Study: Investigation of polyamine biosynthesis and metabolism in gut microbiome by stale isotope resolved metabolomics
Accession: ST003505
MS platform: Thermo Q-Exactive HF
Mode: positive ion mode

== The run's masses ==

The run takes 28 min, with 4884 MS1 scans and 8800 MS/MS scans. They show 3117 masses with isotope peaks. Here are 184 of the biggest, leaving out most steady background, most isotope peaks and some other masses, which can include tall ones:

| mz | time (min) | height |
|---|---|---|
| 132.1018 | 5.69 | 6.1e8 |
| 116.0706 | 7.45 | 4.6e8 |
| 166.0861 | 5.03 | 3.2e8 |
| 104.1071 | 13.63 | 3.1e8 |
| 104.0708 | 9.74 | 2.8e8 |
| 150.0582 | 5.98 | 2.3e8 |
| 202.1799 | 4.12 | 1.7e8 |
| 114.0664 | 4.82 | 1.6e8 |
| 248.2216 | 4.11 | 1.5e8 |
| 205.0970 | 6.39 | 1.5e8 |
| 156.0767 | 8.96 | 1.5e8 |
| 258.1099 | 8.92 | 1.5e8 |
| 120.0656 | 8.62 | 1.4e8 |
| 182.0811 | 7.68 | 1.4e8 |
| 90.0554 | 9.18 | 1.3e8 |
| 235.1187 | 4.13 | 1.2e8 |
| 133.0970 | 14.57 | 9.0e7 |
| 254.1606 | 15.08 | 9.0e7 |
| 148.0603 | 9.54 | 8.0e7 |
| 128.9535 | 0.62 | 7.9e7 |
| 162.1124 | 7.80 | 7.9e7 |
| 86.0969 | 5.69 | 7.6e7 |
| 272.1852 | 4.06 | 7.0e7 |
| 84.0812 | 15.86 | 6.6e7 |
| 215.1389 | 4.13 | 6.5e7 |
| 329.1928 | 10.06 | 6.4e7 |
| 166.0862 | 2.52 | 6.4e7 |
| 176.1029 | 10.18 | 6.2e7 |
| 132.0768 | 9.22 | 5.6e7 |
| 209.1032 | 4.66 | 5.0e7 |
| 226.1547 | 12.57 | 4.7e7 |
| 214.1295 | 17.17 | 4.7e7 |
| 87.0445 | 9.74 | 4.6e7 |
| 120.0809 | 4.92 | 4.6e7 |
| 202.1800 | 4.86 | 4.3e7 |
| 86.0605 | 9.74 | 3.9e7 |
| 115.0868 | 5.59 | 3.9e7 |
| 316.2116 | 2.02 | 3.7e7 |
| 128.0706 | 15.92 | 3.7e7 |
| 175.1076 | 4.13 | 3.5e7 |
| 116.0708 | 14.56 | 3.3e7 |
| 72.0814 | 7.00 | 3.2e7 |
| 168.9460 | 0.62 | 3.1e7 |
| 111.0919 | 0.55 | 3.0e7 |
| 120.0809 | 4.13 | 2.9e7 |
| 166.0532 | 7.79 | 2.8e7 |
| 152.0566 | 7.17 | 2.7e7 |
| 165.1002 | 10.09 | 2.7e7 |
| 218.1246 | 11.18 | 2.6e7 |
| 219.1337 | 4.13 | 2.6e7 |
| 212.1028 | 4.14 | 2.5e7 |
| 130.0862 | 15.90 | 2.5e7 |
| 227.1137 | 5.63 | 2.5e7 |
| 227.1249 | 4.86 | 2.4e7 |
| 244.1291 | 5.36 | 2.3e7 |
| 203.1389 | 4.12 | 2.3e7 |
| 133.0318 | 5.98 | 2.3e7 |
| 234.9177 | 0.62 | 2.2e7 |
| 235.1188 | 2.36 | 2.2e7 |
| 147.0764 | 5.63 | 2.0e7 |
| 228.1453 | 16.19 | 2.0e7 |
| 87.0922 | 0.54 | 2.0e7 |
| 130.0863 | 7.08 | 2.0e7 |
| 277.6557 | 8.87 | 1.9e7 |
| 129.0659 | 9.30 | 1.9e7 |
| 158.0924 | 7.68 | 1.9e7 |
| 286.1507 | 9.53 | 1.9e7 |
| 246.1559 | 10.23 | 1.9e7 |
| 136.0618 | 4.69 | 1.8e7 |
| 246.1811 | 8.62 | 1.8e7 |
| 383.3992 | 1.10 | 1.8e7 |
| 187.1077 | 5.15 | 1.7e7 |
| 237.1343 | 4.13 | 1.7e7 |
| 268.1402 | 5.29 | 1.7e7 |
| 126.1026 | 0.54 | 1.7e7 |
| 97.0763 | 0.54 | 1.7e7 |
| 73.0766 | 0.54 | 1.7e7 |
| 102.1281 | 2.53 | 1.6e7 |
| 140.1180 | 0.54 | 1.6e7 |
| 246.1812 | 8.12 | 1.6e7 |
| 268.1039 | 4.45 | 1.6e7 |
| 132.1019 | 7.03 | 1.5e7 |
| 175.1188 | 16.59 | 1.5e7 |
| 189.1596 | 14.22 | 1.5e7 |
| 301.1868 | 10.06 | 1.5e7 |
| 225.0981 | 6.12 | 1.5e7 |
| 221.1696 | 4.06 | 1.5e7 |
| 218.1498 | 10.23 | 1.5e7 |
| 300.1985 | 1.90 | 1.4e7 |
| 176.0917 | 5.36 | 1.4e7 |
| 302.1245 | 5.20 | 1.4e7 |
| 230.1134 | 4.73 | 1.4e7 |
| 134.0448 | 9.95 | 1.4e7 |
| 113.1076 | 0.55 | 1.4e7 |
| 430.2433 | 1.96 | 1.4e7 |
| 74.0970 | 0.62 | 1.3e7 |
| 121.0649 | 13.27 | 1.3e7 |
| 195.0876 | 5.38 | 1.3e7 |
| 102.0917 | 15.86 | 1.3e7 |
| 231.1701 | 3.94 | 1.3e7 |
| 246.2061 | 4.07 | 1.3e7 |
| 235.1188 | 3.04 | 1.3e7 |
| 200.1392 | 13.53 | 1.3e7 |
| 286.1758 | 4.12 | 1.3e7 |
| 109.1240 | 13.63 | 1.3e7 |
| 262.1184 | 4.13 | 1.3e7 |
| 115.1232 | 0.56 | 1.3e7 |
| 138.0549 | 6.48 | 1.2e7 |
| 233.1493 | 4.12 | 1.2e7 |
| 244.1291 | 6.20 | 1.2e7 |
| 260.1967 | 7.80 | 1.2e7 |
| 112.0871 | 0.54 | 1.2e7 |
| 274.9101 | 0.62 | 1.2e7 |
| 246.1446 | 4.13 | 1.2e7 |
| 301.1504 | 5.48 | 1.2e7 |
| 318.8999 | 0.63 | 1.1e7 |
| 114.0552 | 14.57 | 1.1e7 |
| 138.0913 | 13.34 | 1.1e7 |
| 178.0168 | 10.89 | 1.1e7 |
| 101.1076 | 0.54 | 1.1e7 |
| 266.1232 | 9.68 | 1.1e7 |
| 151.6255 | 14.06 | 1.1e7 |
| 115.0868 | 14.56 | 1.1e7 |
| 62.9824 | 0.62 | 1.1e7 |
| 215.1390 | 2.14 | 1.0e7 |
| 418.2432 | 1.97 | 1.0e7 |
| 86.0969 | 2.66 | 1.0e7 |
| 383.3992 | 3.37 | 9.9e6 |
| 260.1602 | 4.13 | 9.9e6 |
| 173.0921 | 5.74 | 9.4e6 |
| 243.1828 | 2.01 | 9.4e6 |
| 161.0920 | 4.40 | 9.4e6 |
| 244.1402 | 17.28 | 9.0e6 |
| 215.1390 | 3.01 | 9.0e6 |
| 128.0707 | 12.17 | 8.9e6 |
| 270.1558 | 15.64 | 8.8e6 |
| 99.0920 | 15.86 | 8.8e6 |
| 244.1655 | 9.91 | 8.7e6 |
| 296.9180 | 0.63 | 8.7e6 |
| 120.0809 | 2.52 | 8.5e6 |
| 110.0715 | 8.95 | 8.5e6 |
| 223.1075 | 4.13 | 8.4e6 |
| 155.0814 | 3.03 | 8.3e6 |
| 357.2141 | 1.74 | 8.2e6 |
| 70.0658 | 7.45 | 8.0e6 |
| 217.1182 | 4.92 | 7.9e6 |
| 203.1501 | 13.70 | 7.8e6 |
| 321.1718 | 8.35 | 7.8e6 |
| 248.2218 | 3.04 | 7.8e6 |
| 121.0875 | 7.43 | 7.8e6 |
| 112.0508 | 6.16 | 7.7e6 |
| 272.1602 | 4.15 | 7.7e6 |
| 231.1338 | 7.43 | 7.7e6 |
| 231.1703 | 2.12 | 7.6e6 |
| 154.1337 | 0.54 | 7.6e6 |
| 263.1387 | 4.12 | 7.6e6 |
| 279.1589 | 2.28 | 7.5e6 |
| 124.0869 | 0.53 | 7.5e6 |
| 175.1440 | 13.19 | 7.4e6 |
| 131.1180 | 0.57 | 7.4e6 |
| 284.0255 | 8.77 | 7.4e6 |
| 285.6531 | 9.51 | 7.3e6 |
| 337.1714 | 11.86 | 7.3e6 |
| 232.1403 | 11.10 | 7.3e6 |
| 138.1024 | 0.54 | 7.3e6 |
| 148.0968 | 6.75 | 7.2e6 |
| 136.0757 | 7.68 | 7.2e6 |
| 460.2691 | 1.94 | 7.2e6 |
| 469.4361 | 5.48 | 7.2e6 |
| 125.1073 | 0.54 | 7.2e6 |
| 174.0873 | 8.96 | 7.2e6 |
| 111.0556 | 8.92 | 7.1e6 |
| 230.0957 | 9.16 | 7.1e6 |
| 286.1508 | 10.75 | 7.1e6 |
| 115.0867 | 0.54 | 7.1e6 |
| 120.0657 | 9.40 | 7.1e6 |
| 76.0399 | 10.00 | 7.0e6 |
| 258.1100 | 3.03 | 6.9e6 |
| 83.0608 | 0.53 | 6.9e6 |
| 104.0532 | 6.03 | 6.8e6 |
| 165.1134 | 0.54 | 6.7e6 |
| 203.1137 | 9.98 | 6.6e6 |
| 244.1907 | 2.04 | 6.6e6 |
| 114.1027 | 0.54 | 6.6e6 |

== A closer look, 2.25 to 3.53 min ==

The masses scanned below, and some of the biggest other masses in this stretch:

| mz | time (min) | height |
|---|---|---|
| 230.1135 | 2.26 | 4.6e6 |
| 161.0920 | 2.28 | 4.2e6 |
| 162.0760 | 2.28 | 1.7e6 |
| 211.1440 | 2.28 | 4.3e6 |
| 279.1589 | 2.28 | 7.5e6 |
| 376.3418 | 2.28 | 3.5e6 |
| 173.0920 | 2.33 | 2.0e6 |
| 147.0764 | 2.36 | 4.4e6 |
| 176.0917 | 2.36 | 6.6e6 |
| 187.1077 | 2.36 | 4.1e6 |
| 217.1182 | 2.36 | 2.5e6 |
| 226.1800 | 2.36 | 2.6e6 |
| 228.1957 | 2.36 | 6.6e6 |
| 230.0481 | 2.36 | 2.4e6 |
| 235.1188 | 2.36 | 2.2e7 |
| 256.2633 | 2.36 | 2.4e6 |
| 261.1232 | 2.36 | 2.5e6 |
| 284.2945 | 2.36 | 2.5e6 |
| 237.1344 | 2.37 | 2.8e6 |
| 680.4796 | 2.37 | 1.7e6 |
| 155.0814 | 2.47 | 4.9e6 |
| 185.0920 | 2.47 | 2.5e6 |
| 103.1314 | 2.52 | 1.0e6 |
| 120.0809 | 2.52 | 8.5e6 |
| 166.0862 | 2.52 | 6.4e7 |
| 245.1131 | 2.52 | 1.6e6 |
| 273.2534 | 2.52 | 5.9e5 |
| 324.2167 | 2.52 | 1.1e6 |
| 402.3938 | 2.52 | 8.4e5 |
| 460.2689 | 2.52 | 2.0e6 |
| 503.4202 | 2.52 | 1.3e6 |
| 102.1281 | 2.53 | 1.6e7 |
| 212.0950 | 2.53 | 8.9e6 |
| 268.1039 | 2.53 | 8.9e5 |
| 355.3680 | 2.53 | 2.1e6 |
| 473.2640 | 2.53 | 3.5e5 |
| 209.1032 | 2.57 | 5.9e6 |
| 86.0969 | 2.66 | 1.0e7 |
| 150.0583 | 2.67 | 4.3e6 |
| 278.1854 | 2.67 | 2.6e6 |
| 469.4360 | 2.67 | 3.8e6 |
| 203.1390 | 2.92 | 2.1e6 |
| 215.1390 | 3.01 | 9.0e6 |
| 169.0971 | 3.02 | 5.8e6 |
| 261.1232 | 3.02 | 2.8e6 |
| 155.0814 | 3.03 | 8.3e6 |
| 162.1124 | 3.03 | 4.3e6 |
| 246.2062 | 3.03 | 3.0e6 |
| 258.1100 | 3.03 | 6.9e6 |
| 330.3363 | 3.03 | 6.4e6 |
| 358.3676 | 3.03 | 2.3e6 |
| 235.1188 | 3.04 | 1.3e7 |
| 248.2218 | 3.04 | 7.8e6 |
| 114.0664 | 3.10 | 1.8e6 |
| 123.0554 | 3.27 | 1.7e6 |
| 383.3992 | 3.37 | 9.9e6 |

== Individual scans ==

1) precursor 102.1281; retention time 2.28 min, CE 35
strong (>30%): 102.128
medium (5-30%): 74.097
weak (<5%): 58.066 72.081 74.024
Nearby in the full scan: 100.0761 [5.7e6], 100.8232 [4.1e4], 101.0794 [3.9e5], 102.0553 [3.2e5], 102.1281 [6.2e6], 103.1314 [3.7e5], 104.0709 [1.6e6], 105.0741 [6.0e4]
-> [M+H]+ of C6H15N; best candidate, uncertain: Triethylamine, CCN(CC)CC. Class: Organonitrogen compounds.
Structure candidates for C6H15N [M+H]+, most likely first:
  Triethylamine, CCN(CC)CC, p=0.55
  not listed, p=0.45
Peak formulas, by exact mass:
  58.066 = C3H8N+
  72.081 = C4H10N+
  74.097 = C4H12N+
  102.128 = precursor

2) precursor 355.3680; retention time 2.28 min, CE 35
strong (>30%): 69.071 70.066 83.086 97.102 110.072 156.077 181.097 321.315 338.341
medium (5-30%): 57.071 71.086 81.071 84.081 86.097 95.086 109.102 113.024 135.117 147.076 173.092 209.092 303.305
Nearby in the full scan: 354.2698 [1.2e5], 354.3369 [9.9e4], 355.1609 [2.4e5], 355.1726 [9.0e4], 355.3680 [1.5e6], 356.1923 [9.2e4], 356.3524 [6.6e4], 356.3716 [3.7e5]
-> Ion formula probably C22H47N2O+.
Peak formulas, by exact mass:
  57.071 = C4H9+
  69.071 = C5H9+
  70.066 = C4H8N+
  71.086 = C5H11+
  81.071 = C6H9+
  83.086 = C6H11+
  84.081 = C5H10N+
  86.097 = C5H12N+
  95.086 = C7H11+
  97.102 = C7H13+
  109.102 = C8H13+
  135.117 = C10H15+

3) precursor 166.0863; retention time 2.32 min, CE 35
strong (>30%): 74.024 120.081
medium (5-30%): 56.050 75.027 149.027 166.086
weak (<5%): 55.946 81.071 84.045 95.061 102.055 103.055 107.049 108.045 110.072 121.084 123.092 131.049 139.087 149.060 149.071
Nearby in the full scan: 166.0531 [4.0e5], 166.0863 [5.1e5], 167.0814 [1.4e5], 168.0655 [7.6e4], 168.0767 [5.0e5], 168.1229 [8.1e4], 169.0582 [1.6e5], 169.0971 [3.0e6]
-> The ion is C9H12NO2+. Class: Carboxylic acids and derivatives. A better scan would help confirm this.
Peak formulas, by exact mass:
  56.050 = C3H6N+
  74.024 = C2H4NO2+
  102.055 = C4H8NO2+
  120.081 = C8H10N+
  131.049 = C9H7O+
  166.086 = precursor

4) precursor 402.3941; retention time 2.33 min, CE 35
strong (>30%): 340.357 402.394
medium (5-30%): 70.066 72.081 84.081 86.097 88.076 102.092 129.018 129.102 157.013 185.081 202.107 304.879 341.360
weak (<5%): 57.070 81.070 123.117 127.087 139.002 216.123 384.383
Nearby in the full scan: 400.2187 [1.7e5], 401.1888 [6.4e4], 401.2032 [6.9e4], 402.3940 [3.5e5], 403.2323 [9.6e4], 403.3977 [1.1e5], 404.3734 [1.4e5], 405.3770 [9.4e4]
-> Ion C24H52NO3+, likely [M+H]+ of C24H51NO3; structure open.
Structure candidates for C24H51NO3 [M+H]+, most likely first:
  2-[2-(2-hydroxyethoxy)ethyl-octadecylamino]ethanol, CCCCCCCCCCCCCCCCCCN(CCO)CCOCCO, p=0.29
  not listed, p=0.71
Peak formulas, by exact mass:
  57.070 = C4H9+
  70.066 = C4H8N+
  72.081 = C4H10N+
  81.070 = C6H9+
  84.081 = C5H10N+
  86.097 = C5H12N+
  88.076 = C4H10NO+
  102.092 = C5H12NO+
  123.117 = C9H15+
  340.357 = C22H46NO+
  402.394 = precursor

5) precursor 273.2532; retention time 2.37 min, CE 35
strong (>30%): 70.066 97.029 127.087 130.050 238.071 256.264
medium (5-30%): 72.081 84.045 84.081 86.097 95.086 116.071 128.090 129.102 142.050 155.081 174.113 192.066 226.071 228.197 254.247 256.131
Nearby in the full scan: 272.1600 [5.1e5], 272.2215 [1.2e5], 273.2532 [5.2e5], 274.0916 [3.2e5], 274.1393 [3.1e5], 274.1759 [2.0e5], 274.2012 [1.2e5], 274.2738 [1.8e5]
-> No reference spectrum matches. No formula scored well. Precursor loses C2H7N to 228.197. Small ions: 129.102 C6H13N2O+, 116.071 C5H10NO2+, 86.097 C5H12N+, 84.081 C5H10N+, 72.081 C4H10N+, 70.066 C4H8N+.

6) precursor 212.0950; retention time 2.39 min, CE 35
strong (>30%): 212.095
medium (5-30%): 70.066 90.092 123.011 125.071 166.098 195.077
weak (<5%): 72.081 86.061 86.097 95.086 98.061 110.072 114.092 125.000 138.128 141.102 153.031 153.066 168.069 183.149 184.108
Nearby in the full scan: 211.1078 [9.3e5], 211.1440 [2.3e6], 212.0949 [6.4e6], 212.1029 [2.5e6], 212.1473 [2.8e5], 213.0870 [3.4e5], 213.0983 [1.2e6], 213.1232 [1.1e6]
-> Ion formula probably C7H18NO4S+.

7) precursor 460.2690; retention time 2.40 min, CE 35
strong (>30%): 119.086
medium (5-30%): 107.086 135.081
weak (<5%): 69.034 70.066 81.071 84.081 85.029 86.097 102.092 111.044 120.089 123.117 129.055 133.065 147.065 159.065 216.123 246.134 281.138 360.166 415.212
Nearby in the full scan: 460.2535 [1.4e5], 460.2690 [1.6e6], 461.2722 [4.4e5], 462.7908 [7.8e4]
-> Formula only (level 4): ion C26H38NO6+; adduct uncertain.
Peak formulas, by exact mass:
  107.086 = C8H11+
  119.086 = C9H11+
  135.081 = C9H11O+

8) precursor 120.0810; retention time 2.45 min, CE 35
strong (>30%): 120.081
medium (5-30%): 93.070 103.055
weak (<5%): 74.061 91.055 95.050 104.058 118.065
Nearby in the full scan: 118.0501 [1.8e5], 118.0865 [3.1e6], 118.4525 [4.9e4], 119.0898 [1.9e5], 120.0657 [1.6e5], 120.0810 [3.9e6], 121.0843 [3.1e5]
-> The ion is C8H10N+. May be an in-source fragment.
Peak formulas, by exact mass:
  91.055 = C7H7+
  93.070 = C7H9+
  103.055 = C8H7+
  120.081 = precursor

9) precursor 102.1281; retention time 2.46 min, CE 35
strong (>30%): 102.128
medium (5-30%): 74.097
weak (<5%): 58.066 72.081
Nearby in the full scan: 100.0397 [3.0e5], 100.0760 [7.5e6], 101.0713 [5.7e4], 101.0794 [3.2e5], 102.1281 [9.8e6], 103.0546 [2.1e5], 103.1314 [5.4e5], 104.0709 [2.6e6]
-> [M+H]+ of C6H15N; best candidate, uncertain: Triethylamine, CCN(CC)CC. Class: Organonitrogen compounds.
Structure candidates for C6H15N [M+H]+, most likely first:
  Triethylamine, CCN(CC)CC, p=0.55
  not listed, p=0.45
Peak formulas, by exact mass:
  58.066 = C3H8N+
  72.081 = C4H10N+
  74.097 = C4H12N+
  102.128 = precursor

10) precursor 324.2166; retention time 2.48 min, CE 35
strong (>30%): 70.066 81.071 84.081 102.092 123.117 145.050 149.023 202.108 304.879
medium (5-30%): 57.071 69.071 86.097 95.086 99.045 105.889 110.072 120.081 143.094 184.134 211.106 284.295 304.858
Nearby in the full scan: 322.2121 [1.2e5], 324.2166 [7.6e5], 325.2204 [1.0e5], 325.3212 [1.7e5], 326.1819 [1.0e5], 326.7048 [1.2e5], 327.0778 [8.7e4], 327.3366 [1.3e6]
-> The ion is C18H30NO4+.
Peak formulas, by exact mass:
  57.071 = C4H9+
  69.071 = C5H9+
  81.071 = C6H9+
  95.086 = C7H11+
  99.045 = C5H7O2+
  123.117 = C9H15+
  145.050 = C6H9O4+
  149.023 = C8H5O3+
  184.134 = C10H18NO2+
  202.108 = C9H16NO4+

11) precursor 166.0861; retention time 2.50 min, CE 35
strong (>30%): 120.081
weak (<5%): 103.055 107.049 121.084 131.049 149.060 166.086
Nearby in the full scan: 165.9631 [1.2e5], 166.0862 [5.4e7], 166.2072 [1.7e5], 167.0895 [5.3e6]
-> Neutral formula C9H11NO2 ([M+H]+); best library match Phenylalanine, SMILES c1ccc(CC(N)C(=O)O)cc1. (Organic acids and derivatives > Carboxylic acids and derivatives).
Peak formulas, by exact mass:
  103.055 = C8H7+
  107.049 = C7H7O+
  120.081 = C8H10N+
  131.049 = C9H7O+
  149.060 = C9H9O2+
  166.086 = precursor

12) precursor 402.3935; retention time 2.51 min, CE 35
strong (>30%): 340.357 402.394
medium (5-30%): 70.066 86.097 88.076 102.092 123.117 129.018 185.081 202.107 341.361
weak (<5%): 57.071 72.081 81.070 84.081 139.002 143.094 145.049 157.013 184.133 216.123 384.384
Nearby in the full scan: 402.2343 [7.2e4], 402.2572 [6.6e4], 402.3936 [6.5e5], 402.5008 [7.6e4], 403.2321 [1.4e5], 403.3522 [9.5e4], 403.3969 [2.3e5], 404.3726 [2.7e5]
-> Ion C24H52NO3+, likely [M+H]+ of C24H51NO3; structure open.
Structure candidates for C24H51NO3 [M+H]+, most likely first:
  2-[2-(2-hydroxyethoxy)ethyl-octadecylamino]ethanol, CCCCCCCCCCCCCCCCCCN(CCO)CCOCCO, p=0.29
  not listed, p=0.71
Peak formulas, by exact mass:
  57.071 = C4H9+
  70.066 = C4H8N+
  72.081 = C4H10N+
  81.070 = C6H9+
  84.081 = C5H10N+
  86.097 = C5H12N+
  88.076 = C4H10NO+
  102.092 = C5H12NO+
  123.117 = C9H15+
  340.357 = C22H46NO+
  384.384 = C24H50NO2+
  402.394 = precursor

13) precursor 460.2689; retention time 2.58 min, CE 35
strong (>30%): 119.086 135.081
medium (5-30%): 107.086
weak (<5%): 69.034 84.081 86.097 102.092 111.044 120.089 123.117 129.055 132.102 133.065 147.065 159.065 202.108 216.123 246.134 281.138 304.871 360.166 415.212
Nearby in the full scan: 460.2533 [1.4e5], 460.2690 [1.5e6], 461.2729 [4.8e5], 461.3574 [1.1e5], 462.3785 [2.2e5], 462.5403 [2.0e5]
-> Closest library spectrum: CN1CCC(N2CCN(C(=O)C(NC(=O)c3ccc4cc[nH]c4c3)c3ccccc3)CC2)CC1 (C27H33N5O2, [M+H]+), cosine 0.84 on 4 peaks; too weak to name it. Candidate ion formulas, none certain: C26H38NO6+, score 0.88. Assuming C26H38NO6+: fragment formulas: 135.081 C9H11O+, 119.086 C9H11+, 107.086 C8H11+.

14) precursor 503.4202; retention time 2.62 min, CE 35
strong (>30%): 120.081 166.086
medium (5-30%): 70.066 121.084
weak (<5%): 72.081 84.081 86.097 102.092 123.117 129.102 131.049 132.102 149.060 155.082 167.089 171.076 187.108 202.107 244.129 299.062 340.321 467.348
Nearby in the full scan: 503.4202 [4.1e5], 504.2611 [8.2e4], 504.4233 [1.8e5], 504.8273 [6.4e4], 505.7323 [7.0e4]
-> Ion C31H55N2O3+, likely [M+NH4]+ of C31H51NO3; structure open.
Peak formulas, by exact mass:
  70.066 = C4H8N+
  86.097 = C5H12N+
  102.092 = C5H12NO+
  120.081 = C8H10N+
  131.049 = C9H7O+
  132.102 = C6H14NO2+
  166.086 = C9H12NO2+

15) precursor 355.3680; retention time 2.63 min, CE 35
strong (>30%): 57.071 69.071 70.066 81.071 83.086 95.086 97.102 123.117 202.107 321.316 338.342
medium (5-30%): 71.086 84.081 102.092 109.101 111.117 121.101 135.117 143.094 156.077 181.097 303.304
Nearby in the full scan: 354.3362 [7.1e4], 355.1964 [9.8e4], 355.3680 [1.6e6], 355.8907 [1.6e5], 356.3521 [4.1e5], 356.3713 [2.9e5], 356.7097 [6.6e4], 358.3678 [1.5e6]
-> Ion C22H47N2O+, likely [M+NH4]+ of C22H43NO; structure open.
Peak formulas, by exact mass:
  57.071 = C4H9+
  69.071 = C5H9+
  70.066 = C4H8N+
  71.086 = C5H11+
  81.071 = C6H9+
  83.086 = C6H11+
  84.081 = C5H10N+
  95.086 = C7H11+
  97.102 = C7H13+
  102.092 = C5H12NO+
  109.101 = C8H13+
  111.117 = C8H15+
  121.101 = C9H13+
  123.117 = C9H15+
  135.117 = C10H15+
  338.342 = C22H44NO+

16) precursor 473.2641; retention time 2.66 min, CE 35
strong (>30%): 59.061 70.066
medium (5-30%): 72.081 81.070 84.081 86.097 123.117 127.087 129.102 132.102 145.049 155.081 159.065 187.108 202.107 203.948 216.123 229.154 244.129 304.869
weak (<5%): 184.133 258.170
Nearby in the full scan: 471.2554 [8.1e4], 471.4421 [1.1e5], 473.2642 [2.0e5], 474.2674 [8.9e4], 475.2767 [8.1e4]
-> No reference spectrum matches. No formula scored well. Small ions: 132.102 C6H14NO2+, 129.102 C6H13N2O+, 127.087 C6H11N2O+, 123.117 C9H15+, 86.097 C5H12N+, 84.081 C5H10N+, 81.070 C6H9+, 72.081 C4H10N+, 70.066 C4H8N+.

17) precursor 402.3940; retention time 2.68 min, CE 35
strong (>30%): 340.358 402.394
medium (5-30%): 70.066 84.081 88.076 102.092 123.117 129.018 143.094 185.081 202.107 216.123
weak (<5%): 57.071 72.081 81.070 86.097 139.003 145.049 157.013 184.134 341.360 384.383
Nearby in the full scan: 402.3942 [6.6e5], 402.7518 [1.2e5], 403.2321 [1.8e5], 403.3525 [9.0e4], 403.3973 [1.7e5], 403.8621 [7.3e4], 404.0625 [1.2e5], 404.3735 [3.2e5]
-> Ion C24H52NO3+, likely [M+H]+ of C24H51NO3; structure open.
Structure candidates for C24H51NO3 [M+H]+, most likely first:
  2-[2-(2-hydroxyethoxy)ethyl-octadecylamino]ethanol, CCCCCCCCCCCCCCCCCCN(CCO)CCOCCO, p=0.29
  not listed, p=0.71
Peak formulas, by exact mass:
  57.071 = C4H9+
  70.066 = C4H8N+
  72.081 = C4H10N+
  81.070 = C6H9+
  84.081 = C5H10N+
  86.097 = C5H12N+
  88.076 = C4H10NO+
  102.092 = C5H12NO+
  123.117 = C9H15+
  340.358 = C22H46NO+
  384.383 = C24H50NO2+
  402.394 = precursor

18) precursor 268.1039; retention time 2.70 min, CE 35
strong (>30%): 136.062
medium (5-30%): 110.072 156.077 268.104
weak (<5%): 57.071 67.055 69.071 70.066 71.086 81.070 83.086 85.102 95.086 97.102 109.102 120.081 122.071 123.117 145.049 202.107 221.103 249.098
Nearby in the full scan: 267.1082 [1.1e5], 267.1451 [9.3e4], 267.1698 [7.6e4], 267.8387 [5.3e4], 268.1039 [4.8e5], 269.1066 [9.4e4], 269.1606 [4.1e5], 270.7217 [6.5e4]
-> [M+H]+ of C10H13N5O4; best candidate, uncertain: Adenosine, Nc1ncnc2c1ncn2C1OC(CO)C(O)C1O. A better scan would help confirm this.
Structure candidates for C10H13N5O4 [M+H]+, most likely first:
  Adenosine, Nc1ncnc2c1ncn2C1OC(CO)C(O)C1O, p=0.56
  not listed, p=0.44
Peak formulas, by exact mass:
  57.071 = C4H9+
  95.086 = C7H11+
  110.072 = C5H8N3+
  120.081 = C8H10N+
  136.062 = C5H6N5+
  156.077 = C6H10N3O2+
  268.104 = precursor

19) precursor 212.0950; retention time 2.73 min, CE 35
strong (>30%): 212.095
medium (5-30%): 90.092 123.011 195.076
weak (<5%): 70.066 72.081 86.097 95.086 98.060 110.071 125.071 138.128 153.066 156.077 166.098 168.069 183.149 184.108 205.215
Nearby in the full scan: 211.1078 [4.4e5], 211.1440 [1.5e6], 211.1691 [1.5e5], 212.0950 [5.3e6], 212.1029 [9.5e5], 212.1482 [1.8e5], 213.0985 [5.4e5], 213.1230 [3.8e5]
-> Ion formula probably C7H18NO4S+.
Peak formulas, by exact mass:
  70.066 = C4H8N+
  72.081 = C4H10N+
  86.097 = C5H12N+
  90.092 = C4H12NO+
  95.086 = C7H11+
  98.060 = C5H8NO+
  123.011 = C3H7O3S+
  168.069 = C5H14NO3S+
  212.095 = precursor

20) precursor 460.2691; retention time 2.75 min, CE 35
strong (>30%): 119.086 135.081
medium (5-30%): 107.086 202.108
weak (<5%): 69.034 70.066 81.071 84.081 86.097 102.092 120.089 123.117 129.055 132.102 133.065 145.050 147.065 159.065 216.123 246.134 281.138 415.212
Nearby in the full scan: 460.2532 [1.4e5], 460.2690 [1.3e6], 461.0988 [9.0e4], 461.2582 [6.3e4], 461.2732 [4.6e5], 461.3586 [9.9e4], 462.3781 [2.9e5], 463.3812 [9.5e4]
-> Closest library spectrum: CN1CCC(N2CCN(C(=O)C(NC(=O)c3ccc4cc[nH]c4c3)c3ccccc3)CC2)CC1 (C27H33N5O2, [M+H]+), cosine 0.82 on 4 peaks; too weak to name it. Candidate ion formulas, none certain: C26H38NO6+, score 0.90. Assuming C26H38NO6+: assigned ions: 202.108 C9H16NO4+, 135.081 C9H11O+, 123.117 C9H15+, 119.086 C9H11+, 107.086 C8H11+, 102.092 C5H12NO+.

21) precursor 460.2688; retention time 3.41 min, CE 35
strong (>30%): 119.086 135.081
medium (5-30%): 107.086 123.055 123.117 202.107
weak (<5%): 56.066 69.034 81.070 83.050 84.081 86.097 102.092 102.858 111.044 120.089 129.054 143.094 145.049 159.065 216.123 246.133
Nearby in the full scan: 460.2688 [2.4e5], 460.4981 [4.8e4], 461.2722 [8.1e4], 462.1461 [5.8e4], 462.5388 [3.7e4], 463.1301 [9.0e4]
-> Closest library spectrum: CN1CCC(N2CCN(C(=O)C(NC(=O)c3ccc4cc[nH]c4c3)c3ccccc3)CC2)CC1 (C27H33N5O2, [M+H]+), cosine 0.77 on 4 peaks; too weak to name it. Candidate ion formulas, none certain: C26H38NO6+, score 0.85. Assuming C26H38NO6+: assigned product ions: 202.107 C9H16NO4+, 135.081 C9H11O+, 123.117 C9H15+, 119.086 C9H11+, 107.086 C8H11+.

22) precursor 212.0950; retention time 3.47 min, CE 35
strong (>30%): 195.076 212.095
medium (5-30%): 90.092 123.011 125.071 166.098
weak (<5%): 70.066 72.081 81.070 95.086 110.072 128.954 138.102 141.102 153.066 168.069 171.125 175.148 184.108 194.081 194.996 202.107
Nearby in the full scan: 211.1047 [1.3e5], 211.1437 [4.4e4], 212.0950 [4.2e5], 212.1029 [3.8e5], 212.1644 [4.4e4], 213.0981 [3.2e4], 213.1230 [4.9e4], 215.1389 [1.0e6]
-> Ion formula probably C7H18NO4S+. The spectrum may be mixed.

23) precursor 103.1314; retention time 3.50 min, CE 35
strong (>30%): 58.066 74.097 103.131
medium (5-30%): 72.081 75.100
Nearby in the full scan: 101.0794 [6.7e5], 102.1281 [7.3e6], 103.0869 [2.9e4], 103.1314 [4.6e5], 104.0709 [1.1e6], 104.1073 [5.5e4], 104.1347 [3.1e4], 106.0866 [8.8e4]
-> [M+H]+ of C6H15N; best candidate, uncertain: Triethylamine, CCN(CC)CC. Class: Organonitrogen compounds. What was isolated is the M+1 isotope of that ion.

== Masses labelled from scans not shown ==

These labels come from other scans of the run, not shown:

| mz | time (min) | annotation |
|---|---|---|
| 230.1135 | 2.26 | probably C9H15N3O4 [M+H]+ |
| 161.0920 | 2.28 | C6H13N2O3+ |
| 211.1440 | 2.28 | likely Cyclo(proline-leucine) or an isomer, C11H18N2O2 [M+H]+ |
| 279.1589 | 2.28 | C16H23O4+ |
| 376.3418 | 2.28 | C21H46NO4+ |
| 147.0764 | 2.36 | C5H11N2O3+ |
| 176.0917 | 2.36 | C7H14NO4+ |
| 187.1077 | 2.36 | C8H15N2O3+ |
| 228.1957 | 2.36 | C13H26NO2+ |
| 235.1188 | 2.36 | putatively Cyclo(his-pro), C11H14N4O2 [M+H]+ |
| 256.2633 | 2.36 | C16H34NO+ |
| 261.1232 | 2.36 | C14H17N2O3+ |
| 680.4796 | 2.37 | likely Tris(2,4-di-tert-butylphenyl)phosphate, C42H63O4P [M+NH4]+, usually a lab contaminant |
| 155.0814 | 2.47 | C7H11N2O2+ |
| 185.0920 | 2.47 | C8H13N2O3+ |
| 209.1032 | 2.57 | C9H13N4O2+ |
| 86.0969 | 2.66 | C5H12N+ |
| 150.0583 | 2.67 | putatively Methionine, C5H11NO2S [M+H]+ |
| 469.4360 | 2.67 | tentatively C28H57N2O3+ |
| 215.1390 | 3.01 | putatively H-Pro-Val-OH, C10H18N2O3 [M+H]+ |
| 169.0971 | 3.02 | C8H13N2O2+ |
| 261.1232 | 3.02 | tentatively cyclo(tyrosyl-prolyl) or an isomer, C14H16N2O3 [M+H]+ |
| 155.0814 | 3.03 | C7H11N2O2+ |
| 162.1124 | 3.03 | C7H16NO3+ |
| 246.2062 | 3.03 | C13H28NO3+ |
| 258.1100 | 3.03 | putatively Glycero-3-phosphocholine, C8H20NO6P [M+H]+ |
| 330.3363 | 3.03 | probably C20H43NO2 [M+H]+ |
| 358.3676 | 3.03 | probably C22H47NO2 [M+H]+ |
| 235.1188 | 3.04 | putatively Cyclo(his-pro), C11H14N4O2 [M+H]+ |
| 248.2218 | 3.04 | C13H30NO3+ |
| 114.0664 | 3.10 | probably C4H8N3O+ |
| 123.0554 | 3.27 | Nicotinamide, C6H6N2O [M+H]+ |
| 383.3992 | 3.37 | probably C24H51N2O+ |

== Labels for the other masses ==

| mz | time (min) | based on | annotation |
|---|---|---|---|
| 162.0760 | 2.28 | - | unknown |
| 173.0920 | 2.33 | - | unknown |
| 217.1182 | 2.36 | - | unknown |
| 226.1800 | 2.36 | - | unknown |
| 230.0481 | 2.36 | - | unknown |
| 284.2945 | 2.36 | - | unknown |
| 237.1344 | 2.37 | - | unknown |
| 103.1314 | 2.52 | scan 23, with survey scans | probably an isotope peak of 102.1281 |
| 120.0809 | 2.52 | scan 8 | C8H10N+ |
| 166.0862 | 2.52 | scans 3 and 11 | putatively Phenylalanine, C9H11NO2 [M+H]+ |
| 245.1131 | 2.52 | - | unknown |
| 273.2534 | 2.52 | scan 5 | unknown |
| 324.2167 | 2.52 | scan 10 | C18H30NO4+ |
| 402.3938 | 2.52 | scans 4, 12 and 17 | probably C24H51NO3 [M+H]+ |
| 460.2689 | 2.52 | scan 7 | C26H38NO6+ |
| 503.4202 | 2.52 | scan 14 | probably C31H51NO3 [M+NH4]+ |
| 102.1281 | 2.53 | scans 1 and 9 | tentatively Triethylamine, C6H15N [M+H]+, usually a lab contaminant |
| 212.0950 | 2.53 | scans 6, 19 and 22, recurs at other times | tentatively C7H18NO4S+ (perhaps background, or a peak's tail) |
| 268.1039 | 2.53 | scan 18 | tentatively Adenosine, C10H13N5O4 [M+H]+ |
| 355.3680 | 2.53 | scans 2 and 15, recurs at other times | probably C22H43NO [M+NH4]+ (perhaps background, or a peak's tail) |
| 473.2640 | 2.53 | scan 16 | unknown |
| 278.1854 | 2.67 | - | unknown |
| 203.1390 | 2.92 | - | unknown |